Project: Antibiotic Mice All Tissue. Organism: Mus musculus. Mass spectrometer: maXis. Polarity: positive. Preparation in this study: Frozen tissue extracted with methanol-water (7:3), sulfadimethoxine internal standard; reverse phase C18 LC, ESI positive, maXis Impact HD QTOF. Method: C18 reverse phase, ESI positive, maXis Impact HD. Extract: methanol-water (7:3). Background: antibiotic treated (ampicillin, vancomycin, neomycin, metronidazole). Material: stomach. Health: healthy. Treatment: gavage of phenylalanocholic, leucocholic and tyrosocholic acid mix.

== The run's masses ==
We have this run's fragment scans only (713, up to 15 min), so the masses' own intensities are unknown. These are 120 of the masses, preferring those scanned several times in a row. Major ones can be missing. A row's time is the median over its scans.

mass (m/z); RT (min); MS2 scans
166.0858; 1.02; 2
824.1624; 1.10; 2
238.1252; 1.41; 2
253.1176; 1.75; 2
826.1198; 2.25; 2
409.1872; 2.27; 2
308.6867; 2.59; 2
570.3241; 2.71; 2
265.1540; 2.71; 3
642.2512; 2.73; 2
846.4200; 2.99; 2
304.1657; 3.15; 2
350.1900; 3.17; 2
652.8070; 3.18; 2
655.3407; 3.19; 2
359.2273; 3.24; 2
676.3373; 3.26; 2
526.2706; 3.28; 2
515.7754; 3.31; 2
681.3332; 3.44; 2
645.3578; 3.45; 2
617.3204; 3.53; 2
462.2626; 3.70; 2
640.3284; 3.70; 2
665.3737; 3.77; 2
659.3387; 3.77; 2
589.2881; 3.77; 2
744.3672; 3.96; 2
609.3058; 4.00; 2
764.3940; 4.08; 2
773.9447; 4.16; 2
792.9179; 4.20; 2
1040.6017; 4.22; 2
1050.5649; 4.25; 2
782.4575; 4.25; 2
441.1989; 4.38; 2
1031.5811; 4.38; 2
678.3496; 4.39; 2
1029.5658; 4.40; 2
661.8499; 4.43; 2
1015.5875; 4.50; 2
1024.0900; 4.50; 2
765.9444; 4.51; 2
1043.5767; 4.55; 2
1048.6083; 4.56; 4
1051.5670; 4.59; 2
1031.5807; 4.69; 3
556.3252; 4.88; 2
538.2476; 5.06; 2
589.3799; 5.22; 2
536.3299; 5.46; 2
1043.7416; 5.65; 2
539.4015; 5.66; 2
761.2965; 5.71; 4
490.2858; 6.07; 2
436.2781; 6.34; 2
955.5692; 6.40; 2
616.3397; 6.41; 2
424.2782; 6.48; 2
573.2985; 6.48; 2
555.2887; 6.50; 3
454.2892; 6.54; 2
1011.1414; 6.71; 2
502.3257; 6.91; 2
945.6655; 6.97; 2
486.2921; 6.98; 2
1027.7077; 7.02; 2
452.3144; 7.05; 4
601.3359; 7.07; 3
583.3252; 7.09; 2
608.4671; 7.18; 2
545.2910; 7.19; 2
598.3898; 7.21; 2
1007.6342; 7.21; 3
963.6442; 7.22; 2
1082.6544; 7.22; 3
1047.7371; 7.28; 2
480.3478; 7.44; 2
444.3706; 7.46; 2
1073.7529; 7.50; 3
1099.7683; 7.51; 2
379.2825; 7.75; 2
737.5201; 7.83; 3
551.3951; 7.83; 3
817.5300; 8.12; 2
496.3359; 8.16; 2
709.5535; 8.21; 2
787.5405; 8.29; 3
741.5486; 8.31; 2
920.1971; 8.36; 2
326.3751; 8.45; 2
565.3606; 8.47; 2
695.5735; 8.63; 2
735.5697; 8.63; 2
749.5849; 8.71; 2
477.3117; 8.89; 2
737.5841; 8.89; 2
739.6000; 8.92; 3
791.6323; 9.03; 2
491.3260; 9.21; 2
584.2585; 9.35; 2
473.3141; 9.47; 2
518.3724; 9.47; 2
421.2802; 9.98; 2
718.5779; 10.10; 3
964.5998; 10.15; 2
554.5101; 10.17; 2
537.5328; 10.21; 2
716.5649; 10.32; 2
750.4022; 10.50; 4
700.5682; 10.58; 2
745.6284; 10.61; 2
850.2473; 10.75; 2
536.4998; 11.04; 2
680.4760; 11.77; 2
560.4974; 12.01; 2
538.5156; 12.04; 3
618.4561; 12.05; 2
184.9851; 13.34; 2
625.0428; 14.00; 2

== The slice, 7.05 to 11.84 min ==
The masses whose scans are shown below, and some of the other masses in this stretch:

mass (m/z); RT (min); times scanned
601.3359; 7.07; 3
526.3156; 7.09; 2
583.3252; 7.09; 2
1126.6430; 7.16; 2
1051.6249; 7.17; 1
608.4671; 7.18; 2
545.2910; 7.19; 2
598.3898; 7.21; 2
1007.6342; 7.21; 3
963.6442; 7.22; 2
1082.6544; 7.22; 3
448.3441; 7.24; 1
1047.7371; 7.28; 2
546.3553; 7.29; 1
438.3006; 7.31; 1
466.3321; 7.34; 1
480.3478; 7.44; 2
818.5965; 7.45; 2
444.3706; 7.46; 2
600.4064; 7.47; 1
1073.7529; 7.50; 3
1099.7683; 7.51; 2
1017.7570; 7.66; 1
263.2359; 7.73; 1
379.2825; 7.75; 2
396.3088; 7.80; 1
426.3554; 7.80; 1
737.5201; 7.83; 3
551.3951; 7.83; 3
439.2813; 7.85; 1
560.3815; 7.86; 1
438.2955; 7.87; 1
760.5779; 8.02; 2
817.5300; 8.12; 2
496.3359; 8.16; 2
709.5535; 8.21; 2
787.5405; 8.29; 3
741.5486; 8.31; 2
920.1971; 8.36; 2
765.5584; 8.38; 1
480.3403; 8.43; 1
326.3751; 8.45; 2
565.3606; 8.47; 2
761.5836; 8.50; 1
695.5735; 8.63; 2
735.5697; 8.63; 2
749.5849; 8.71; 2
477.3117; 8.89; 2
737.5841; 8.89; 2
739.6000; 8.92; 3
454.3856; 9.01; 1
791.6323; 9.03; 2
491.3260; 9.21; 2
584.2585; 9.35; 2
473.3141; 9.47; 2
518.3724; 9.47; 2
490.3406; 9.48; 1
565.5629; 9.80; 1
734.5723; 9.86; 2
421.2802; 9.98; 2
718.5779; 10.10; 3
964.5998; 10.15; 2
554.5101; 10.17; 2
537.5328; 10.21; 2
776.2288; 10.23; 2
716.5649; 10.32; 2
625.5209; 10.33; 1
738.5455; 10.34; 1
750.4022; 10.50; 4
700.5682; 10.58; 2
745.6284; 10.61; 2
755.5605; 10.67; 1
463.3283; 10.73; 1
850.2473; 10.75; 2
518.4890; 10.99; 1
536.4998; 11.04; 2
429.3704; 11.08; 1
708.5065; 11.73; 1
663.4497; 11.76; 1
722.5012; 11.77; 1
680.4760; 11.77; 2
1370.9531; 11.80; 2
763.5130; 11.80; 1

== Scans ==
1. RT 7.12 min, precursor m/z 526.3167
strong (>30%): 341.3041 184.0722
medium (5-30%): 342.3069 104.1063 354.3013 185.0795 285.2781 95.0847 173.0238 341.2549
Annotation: Tentatively the lipid LPS 18:0 (C24H48NO9P, [M+H]+). Confidence 0.56.
Assigned peaks:
  95.0847 = C7H11+
  104.1063 = C5H14NO+
  184.0722 = C5H15NO4P+
  185.0795 = C9H13O4+
  285.2781 = C18H37O2+
  341.3041 = C21H41O3+
  354.3013 = C21H40NO3+

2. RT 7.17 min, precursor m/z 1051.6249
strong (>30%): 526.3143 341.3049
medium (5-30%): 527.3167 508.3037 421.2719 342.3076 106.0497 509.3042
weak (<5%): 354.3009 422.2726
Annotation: Appears at about the same time as scan 1, and the two masses fit one molecule, C24H48NO9P, as [M+H]+ there and [2M+H]+ here. So this ion is probably C48H97N2O18P2+.

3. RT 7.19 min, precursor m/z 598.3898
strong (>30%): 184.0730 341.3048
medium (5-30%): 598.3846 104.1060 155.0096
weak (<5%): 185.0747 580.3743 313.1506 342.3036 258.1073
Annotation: Tentatively the lipid LPC 24:5 (C32H56NO7P, [M+H]+). Confidence 0.55.
Assigned peaks:
  104.1060 = C5H14NO+
  155.0096 = C3H8O5P+
  341.3048 = C21H41O3+
  580.3743 = C32H55NO6P+ (H2O lost)
  598.3846 = C32H57NO7P+ (precursor)

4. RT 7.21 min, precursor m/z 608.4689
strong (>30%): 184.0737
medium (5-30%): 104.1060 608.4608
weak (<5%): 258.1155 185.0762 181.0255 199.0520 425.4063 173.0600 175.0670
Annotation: Probably LPC 24:0, C32H66NO7P, as [M+H]+. Confidence 0.86.
Assigned peaks:
  104.1060 = C5H14NO+
  608.4608 = C32H67NO7P+ (precursor)

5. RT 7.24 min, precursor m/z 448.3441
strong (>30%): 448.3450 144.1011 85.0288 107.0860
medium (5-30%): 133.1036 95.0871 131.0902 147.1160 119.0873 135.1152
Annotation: Composition C27H46NO4+; not identified further. A better scan would help confirm this. Confidence 0.97.
Assigned peaks:
  85.0288 = C4H5O2+
  107.0860 = C8H11+
  135.1152 = C10H15+
  144.1011 = C7H14NO2+
  147.1160 = C11H15+
  448.3450 = C27H46NO4+ (precursor)

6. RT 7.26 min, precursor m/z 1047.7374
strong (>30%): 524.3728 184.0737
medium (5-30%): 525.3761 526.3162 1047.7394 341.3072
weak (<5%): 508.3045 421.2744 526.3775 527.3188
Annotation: Tentative composition C52H109N2O14P2+. Much of the strong signal is not assigned to this ion.

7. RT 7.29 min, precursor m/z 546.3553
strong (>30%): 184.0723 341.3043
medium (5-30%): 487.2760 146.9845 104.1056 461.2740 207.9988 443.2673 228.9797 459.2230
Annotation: Tentative composition C28H53NO7P+. Confidence 0.63.
Assigned peaks:
  104.1056 = C5H14NO+
  146.9845 = C4H4O4P+
  184.0723 = C5H15NO4P+
  207.9988 = C5H7NO6P+
  341.3043 = C21H41O3+
  443.2673 = C27H40O3P+
  487.2760 = C25H44O7P+ (C3H9N lost)

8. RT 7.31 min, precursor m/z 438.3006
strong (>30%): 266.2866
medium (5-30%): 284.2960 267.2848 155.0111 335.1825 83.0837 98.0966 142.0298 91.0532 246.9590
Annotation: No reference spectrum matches. No formula scored well. Fragments with one fitting formula: 98.0966 C6H12N+, 83.0837 C6H11+.

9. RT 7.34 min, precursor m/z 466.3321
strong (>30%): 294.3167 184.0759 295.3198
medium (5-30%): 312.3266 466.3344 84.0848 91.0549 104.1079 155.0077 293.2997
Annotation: Tentative composition C23H49NO6P+. A better scan would help confirm this. Confidence 0.84.
Assigned peaks:
  91.0549 = C7H7+
  104.1079 = C5H14NO+
  294.3167 = C20H40N+
  312.3266 = C20H42NO+

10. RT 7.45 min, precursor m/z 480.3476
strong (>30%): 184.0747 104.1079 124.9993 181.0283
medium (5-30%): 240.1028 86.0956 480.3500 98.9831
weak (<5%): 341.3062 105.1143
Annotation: Ion C24H51NO6P+, likely [M+H]+ of C24H50NO6P; structure open.

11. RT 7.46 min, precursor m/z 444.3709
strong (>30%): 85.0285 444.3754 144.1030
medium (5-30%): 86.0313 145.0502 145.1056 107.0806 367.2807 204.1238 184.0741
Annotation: Composition C25H50NO5+; not identified further. A better scan would help confirm this. Confidence 0.90.
Assigned peaks:
  85.0285 = C4H5O2+
  145.0502 = C6H9O4+
  204.1238 = C9H18NO4+
  367.2807 = C22H39O4+

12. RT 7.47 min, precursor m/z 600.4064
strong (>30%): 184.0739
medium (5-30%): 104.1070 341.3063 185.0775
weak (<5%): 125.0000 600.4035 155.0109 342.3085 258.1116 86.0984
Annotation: Tentatively the lipid LPC 24:4 (C32H58NO7P, [M+H]+). Confidence 0.62.
Assigned peaks:
  104.1070 = C5H14NO+
  125.0000 = C2H6O4P+
  600.4035 = C32H59NO7P+ (precursor)

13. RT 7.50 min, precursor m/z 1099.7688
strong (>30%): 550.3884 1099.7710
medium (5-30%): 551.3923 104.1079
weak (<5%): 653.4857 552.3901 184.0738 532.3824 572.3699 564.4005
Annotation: Tentative composition C56H113N2O14P2+. This ion alone may not settle the call. Much of the strong signal is not assigned to this ion.

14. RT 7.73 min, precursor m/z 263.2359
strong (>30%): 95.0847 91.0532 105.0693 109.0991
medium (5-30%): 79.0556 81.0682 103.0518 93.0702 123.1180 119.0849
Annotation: Tentative composition C18H31O+. Confidence 0.69.
Assigned peaks:
  81.0682 = C6H9+
  91.0532 = C7H7+
  93.0702 = C7H9+
  95.0847 = C7H11+
  105.0693 = C8H9+
  109.0991 = C8H13+
  119.0849 = C9H11+

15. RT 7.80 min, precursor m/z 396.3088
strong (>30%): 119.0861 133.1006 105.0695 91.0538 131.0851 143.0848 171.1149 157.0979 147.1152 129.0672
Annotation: Tentatively the lipid MG 20:4 (C23H38O4, [M+NH4]+). Confidence 0.56.
Assigned peaks:
  91.0538 = C7H7+
  105.0695 = C8H9+
  119.0861 = C9H11+
  131.0851 = C10H11+
  133.1006 = C10H13+
  143.0848 = C11H11+
  147.1152 = C11H15+
  171.1149 = C13H15+

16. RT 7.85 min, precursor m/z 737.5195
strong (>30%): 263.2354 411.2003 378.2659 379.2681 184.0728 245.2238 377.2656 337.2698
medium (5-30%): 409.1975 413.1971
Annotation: Probably SM 36:6;O3, C41H73N2O7P, as [M+H]+. A better scan would help confirm this. Confidence 0.70.
Assigned peaks:
  245.2238 = C18H29+
  263.2354 = C18H31O+
  411.2003 = C20H32N2O5P+

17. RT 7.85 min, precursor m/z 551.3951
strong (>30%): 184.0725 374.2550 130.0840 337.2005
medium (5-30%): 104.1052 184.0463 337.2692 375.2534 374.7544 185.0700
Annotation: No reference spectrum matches. No formula scored well. Fragments with one fitting formula: 104.1052 C5H14NO+.

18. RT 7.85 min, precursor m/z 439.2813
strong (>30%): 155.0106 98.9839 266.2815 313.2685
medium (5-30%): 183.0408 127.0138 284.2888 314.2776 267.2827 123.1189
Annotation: Ion C21H44O7P+, likely [M+H]+ of C21H43O7P; structure open. Confidence 0.83.
Assigned peaks:
  98.9839 = H4O4P+
  127.0138 = C2H8O4P+
  183.0408 = C5H12O5P+
Candidates for C21H43O7P [M+H]+, with the chance of each:
  CCCCCCCCCCCCCCCC(=O)OCC(O)COP(=O)(O)OCC 0.07
  other 0.93

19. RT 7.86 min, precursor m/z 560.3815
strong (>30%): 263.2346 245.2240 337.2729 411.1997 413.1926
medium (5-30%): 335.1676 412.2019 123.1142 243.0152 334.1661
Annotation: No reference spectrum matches. No formula scored well.

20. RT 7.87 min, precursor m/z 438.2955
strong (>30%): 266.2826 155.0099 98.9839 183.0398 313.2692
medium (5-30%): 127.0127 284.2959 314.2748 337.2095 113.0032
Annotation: Ion C21H45NO6P+, likely [M+H]+ of C21H44NO6P; structure open. Confidence 0.91. Class: Glycerophospholipids.
Assigned peaks:
  98.9839 = H4O4P+
  155.0099 = C3H8O5P+
  183.0398 = C5H12O5P+
  266.2826 = C18H36N+
  284.2959 = C18H38NO+
  313.2692 = C19H37O3+
  337.2095 = C16H34O5P+

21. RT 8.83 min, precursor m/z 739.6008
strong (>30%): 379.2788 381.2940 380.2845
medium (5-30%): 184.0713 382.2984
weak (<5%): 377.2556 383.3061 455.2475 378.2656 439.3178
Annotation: Composition C42H84NaO8+; not identified further. Confidence 0.96.

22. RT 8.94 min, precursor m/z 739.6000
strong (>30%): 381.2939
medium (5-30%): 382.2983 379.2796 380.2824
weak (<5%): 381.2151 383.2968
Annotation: Composition C42H84NaO8+; not identified further. Confidence 0.96.

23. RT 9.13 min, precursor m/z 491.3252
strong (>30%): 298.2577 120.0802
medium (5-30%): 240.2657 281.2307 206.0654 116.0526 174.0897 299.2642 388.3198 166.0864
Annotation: Ion C28H47N2O3S+, likely [M+H]+ of C28H46N2O3S; structure open. Confidence 0.95.
Assigned peaks:
  116.0526 = C5H10NS+
  120.0802 = C8H10N+
  166.0864 = C9H12NO2+
  174.0897 = C11H12NO+
  240.2657 = C16H34N+
  281.2307 = C18H33S+
  298.2577 = C18H36NS+
Candidates for C28H46N2O3S [M+H]+, with the chance of each:
  CCCCCCCCCCCCCCCC1NC(C(=O)NC(Cc2ccccc2)C(=O)O)CS1 (in silico) 0.19
  other 0.81

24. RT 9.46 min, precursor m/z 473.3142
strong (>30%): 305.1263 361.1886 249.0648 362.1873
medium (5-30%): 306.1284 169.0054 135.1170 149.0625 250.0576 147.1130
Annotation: Ion C29H46O3P+, likely [M+H]+ of C29H45O3P; structure open. Confidence 0.92.
Assigned peaks:
  135.1170 = C10H15+
  169.0054 = C7H6O3P+
  249.0648 = C13H14O3P+
  305.1263 = C17H22O3P+
  361.1886 = C21H30O3P+
Candidates for C29H45O3P [M+H]+, with the chance of each:
  CC(C)(C)c1ccc(OP(C)(=O)Oc2ccc(C(C)(C)C)cc2C(C)(C)C)c(C(C)(C)C)c1 0.25
  bis(2,4-ditert-butylphenyl) methyl phosphite, COP(Oc1ccc(C(C)(C)C)cc1C(C)(C)C)Oc1ccc(C(C)(C)C)cc1C(C)(C)C 0.14
  Cc1cc(C(C)(C)C)c(OP(O)Oc2ccc(C(C)(C)C)cc2C(C)(C)C)c(C(C)(C)C)c1 0.11
  other 0.50

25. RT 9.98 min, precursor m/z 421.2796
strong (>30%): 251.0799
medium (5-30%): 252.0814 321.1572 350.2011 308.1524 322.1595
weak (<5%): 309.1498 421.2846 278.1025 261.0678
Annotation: Ion C27H37N2O2+, likely [M+H]+ of C27H36N2O2; structure open. Confidence 0.96.
Assigned peaks:
  251.0799 = C15H11N2O2+
  321.1572 = C20H21N2O2+
  421.2846 = C27H37N2O2+ (precursor)
Candidates for C27H36N2O2 [M+H]+, with the chance of each:
  1-(2-ethylhexylamino)-4-(pentylamino)anthracene-9,10-dione, CCCCCNc1ccc(NCC(CC)CCCC)c2c1C(=O)c1ccccc1C2=O 0.10
  CCCCCCCCNc1ccc(NCCCCC)c2c1C(=O)c1ccccc1C2=O (in silico) 0.09
  CCCCC(CC)CNc1ccc(NCCC(C)C)c2c1C(=O)c1ccccc1C2=O 0.09
  other 0.72

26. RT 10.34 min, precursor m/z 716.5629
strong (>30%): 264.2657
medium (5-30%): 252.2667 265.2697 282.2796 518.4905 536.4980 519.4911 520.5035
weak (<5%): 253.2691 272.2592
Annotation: Probably HexCer 34:1;O3, C40H77NO9, as [M+H]+. Confidence 0.72.
Assigned peaks:
  252.2667 = C17H34N+
  264.2657 = C18H34N+
  272.2592 = C16H34NO2+
  282.2796 = C18H36NO+
  518.4905 = C34H64NO2+
  519.4911 = C38H63+
  520.5035 = C34H66NO2+
  536.4980 = C34H66NO3+

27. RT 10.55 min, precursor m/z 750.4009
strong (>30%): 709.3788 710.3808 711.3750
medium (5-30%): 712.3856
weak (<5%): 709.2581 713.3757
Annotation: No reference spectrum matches. Tentative formulas, best first: C39H60NO13+ 0.09.

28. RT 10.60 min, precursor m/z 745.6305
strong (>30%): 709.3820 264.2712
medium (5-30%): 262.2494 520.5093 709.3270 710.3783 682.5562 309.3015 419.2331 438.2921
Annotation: Tentative composition C42H85N2O8+. A better scan would help confirm this. Much of the strong signal is not assigned to this ion.

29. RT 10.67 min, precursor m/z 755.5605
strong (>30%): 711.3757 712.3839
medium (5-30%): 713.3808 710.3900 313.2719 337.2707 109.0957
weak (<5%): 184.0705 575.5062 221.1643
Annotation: Tentative composition C46H76NO7+. The selected precursor is its M+1 isotope peak.

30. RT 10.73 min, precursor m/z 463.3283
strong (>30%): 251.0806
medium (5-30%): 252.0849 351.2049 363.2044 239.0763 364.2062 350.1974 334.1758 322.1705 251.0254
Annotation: [M+H]+ of C30H42N2O2; a weak lead is 1,4-bis(octylamino)anthracene-9,10-dione, CCCCCCCCNc1ccc(NCCCCCCCC)c2c1C(=O)c1ccccc1C2=O or something close to it. Confidence 0.52.
Assigned peaks:
  251.0806 = C15H11N2O2+
  334.1758 = C22H24NO2+
  351.2049 = C22H27N2O2+
  363.2044 = C23H27N2O2+

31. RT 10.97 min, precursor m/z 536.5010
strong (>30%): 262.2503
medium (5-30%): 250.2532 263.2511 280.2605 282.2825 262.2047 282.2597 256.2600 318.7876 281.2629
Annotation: Tentatively the lipid Cer 34:2;O2 (C34H65NO3, [M+H]+). Confidence 0.53.
Assigned peaks:
  250.2532 = C17H32N+
  256.2600 = C16H34NO+
  262.2503 = C18H32N+
  280.2605 = C18H34NO+

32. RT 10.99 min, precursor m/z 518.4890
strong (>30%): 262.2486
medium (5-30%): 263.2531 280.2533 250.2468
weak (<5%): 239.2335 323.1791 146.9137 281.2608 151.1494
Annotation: Composition C34H64NO2+; not identified further. A better scan would help confirm this. Much of the strong signal is not assigned to this ion.

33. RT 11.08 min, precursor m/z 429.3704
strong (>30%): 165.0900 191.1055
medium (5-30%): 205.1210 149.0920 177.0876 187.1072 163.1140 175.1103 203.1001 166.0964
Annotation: Composition C29H49O2+; not identified further. A better scan would help confirm this. Confidence 0.97.
Assigned peaks:
  165.0900 = C10H13O2+
  175.1103 = C12H15O+
  191.1055 = C12H15O2+
  205.1210 = C13H17O2+

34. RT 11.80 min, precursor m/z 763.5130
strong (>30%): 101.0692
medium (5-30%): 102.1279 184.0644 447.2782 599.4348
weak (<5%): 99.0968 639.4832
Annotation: Tentative composition C42H77NaO8P+. This ion alone may not settle the call. Much of the strong signal is not assigned to this ion.

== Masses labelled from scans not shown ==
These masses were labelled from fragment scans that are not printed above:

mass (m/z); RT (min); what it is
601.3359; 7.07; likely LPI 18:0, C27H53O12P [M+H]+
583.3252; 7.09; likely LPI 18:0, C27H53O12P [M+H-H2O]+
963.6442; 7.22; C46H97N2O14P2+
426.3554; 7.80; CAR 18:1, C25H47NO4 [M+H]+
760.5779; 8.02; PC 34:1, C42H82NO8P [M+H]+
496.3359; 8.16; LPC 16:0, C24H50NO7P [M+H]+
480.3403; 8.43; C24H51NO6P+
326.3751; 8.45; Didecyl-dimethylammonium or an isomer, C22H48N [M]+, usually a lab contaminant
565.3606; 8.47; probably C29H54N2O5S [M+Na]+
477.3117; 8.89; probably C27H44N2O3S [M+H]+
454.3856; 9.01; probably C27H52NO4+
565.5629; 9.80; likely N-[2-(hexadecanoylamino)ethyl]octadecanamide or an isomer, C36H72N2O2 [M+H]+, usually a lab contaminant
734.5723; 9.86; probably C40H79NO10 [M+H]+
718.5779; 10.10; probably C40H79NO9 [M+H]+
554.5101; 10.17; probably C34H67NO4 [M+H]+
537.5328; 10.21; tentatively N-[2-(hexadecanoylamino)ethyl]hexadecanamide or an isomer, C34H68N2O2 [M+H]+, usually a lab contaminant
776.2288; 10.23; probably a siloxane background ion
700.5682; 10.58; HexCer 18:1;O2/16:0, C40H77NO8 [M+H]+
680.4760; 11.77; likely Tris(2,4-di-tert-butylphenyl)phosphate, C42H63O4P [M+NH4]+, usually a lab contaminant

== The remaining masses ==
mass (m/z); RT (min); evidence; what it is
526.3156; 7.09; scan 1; tentatively LPS 18:0, C24H48NO9P [M+H]+
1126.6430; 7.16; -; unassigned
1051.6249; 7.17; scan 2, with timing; probably [2M+H]+ of the molecule that gives 526.3156 (tentatively LPS 18:0)
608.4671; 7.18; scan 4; likely LPC 24:0, C32H66NO7P [M+H]+
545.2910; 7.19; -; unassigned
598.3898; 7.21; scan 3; tentatively LPC 24:5, C32H56NO7P [M+H]+
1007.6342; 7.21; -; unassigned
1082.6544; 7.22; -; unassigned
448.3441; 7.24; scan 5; probably C27H46NO4+
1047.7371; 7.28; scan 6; tentatively C52H109N2O14P2+ (the spectrum may be mixed)
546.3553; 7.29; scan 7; tentatively C28H53NO7P+
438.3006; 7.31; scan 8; unassigned
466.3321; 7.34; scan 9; tentatively C23H49NO6P+
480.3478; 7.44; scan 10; probably C24H50NO6P [M+H]+
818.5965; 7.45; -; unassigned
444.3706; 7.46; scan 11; probably C25H50NO5+
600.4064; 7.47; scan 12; tentatively LPC 24:4, C32H58NO7P [M+H]+
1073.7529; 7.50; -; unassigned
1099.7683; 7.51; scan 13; tentatively C56H113N2O14P2+ (the spectrum may be mixed)
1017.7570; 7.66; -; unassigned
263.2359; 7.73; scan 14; tentatively C18H31O+
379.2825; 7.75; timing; probably [M+H]+ of the molecule that gives 396.3088 (tentatively MG 20:4)
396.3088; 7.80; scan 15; tentatively MG 20:4, C23H38O4 [M+NH4]+
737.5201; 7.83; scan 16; likely SM 36:6;O3, C41H73N2O7P [M+H]+
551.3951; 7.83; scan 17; unassigned
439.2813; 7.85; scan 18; probably C21H43O7P [M+H]+
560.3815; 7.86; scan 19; unassigned
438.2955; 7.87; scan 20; probably C21H44NO6P [M+H]+
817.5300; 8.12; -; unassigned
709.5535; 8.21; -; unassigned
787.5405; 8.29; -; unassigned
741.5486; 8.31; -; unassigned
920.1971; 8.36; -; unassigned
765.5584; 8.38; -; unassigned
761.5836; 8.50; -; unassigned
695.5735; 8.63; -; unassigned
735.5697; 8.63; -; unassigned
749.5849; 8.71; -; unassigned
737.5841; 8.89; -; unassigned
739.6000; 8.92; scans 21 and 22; C42H84NaO8+
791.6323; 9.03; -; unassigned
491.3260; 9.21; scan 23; probably C28H46N2O3S [M+H]+
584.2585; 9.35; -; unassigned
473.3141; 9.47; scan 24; probably C29H45O3P [M+H]+
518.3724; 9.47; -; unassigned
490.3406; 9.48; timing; probably [M+NH4]+ of the molecule that gives 473.3141 (C29H45O3P)
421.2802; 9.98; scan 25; probably C27H36N2O2 [M+H]+
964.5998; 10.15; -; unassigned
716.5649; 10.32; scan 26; likely HexCer 34:1;O3, C40H77NO9 [M+H]+
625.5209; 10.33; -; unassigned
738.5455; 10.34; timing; probably [M+Na]+ of the molecule that gives 716.5649 (likely HexCer 34:1;O3)
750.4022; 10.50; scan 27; unassigned
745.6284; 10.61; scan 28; tentatively C42H85N2O8+ (the spectrum may be mixed)
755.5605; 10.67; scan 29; perhaps an isotope peak of C46H76NO7+
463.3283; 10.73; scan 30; tentatively 1,4-bis(octylamino)anthracene-9,10-dione or an isomer, C30H42N2O2 [M+H]+, usually a lab contaminant
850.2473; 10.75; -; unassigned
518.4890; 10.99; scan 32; probably C34H64NO2+ (the spectrum may be mixed)
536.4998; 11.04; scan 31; tentatively Cer 34:2;O2, C34H65NO3 [M+H]+
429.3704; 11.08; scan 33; probably C29H49O2+
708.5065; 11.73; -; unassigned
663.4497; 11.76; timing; probably [M+H]+ of the molecule that gives 680.4760 (likely Tris(2,4-di-tert-butylphenyl)phosphate), usually a lab contaminant
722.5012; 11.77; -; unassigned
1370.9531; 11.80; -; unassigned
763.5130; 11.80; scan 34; tentatively C42H77NaO8P+ (the spectrum may be mixed)

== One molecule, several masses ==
- At 7.09 min, 2 masses probably come from one molecule, tentatively LPS 18:0 (C24H48NO9P): 526.3156 [M+H]+ and 1051.6249 [2M+H]+.
- At 7.80 min, 2 masses probably come from one molecule, tentatively MG 20:4 (C23H38O4): 396.3088 [M+NH4]+ and 379.2825 [M+H]+.
- At 9.47 min, 2 masses probably come from one molecule, C29H45O3P: 473.3141 [M+H]+ and 490.3406 [M+NH4]+.
- At 10.32 min, 2 masses probably come from one molecule, likely HexCer 34:1;O3 (C40H77NO9): 716.5649 [M+H]+ and 738.5455 [M+Na]+.
- At 11.77 min, 2 masses probably come from one molecule, likely Tris(2,4-di-tert-butylphenyl)phosphate (C42H63O4P), usually a lab contaminant: 680.4760 [M+NH4]+ and 663.4497 [M+H]+.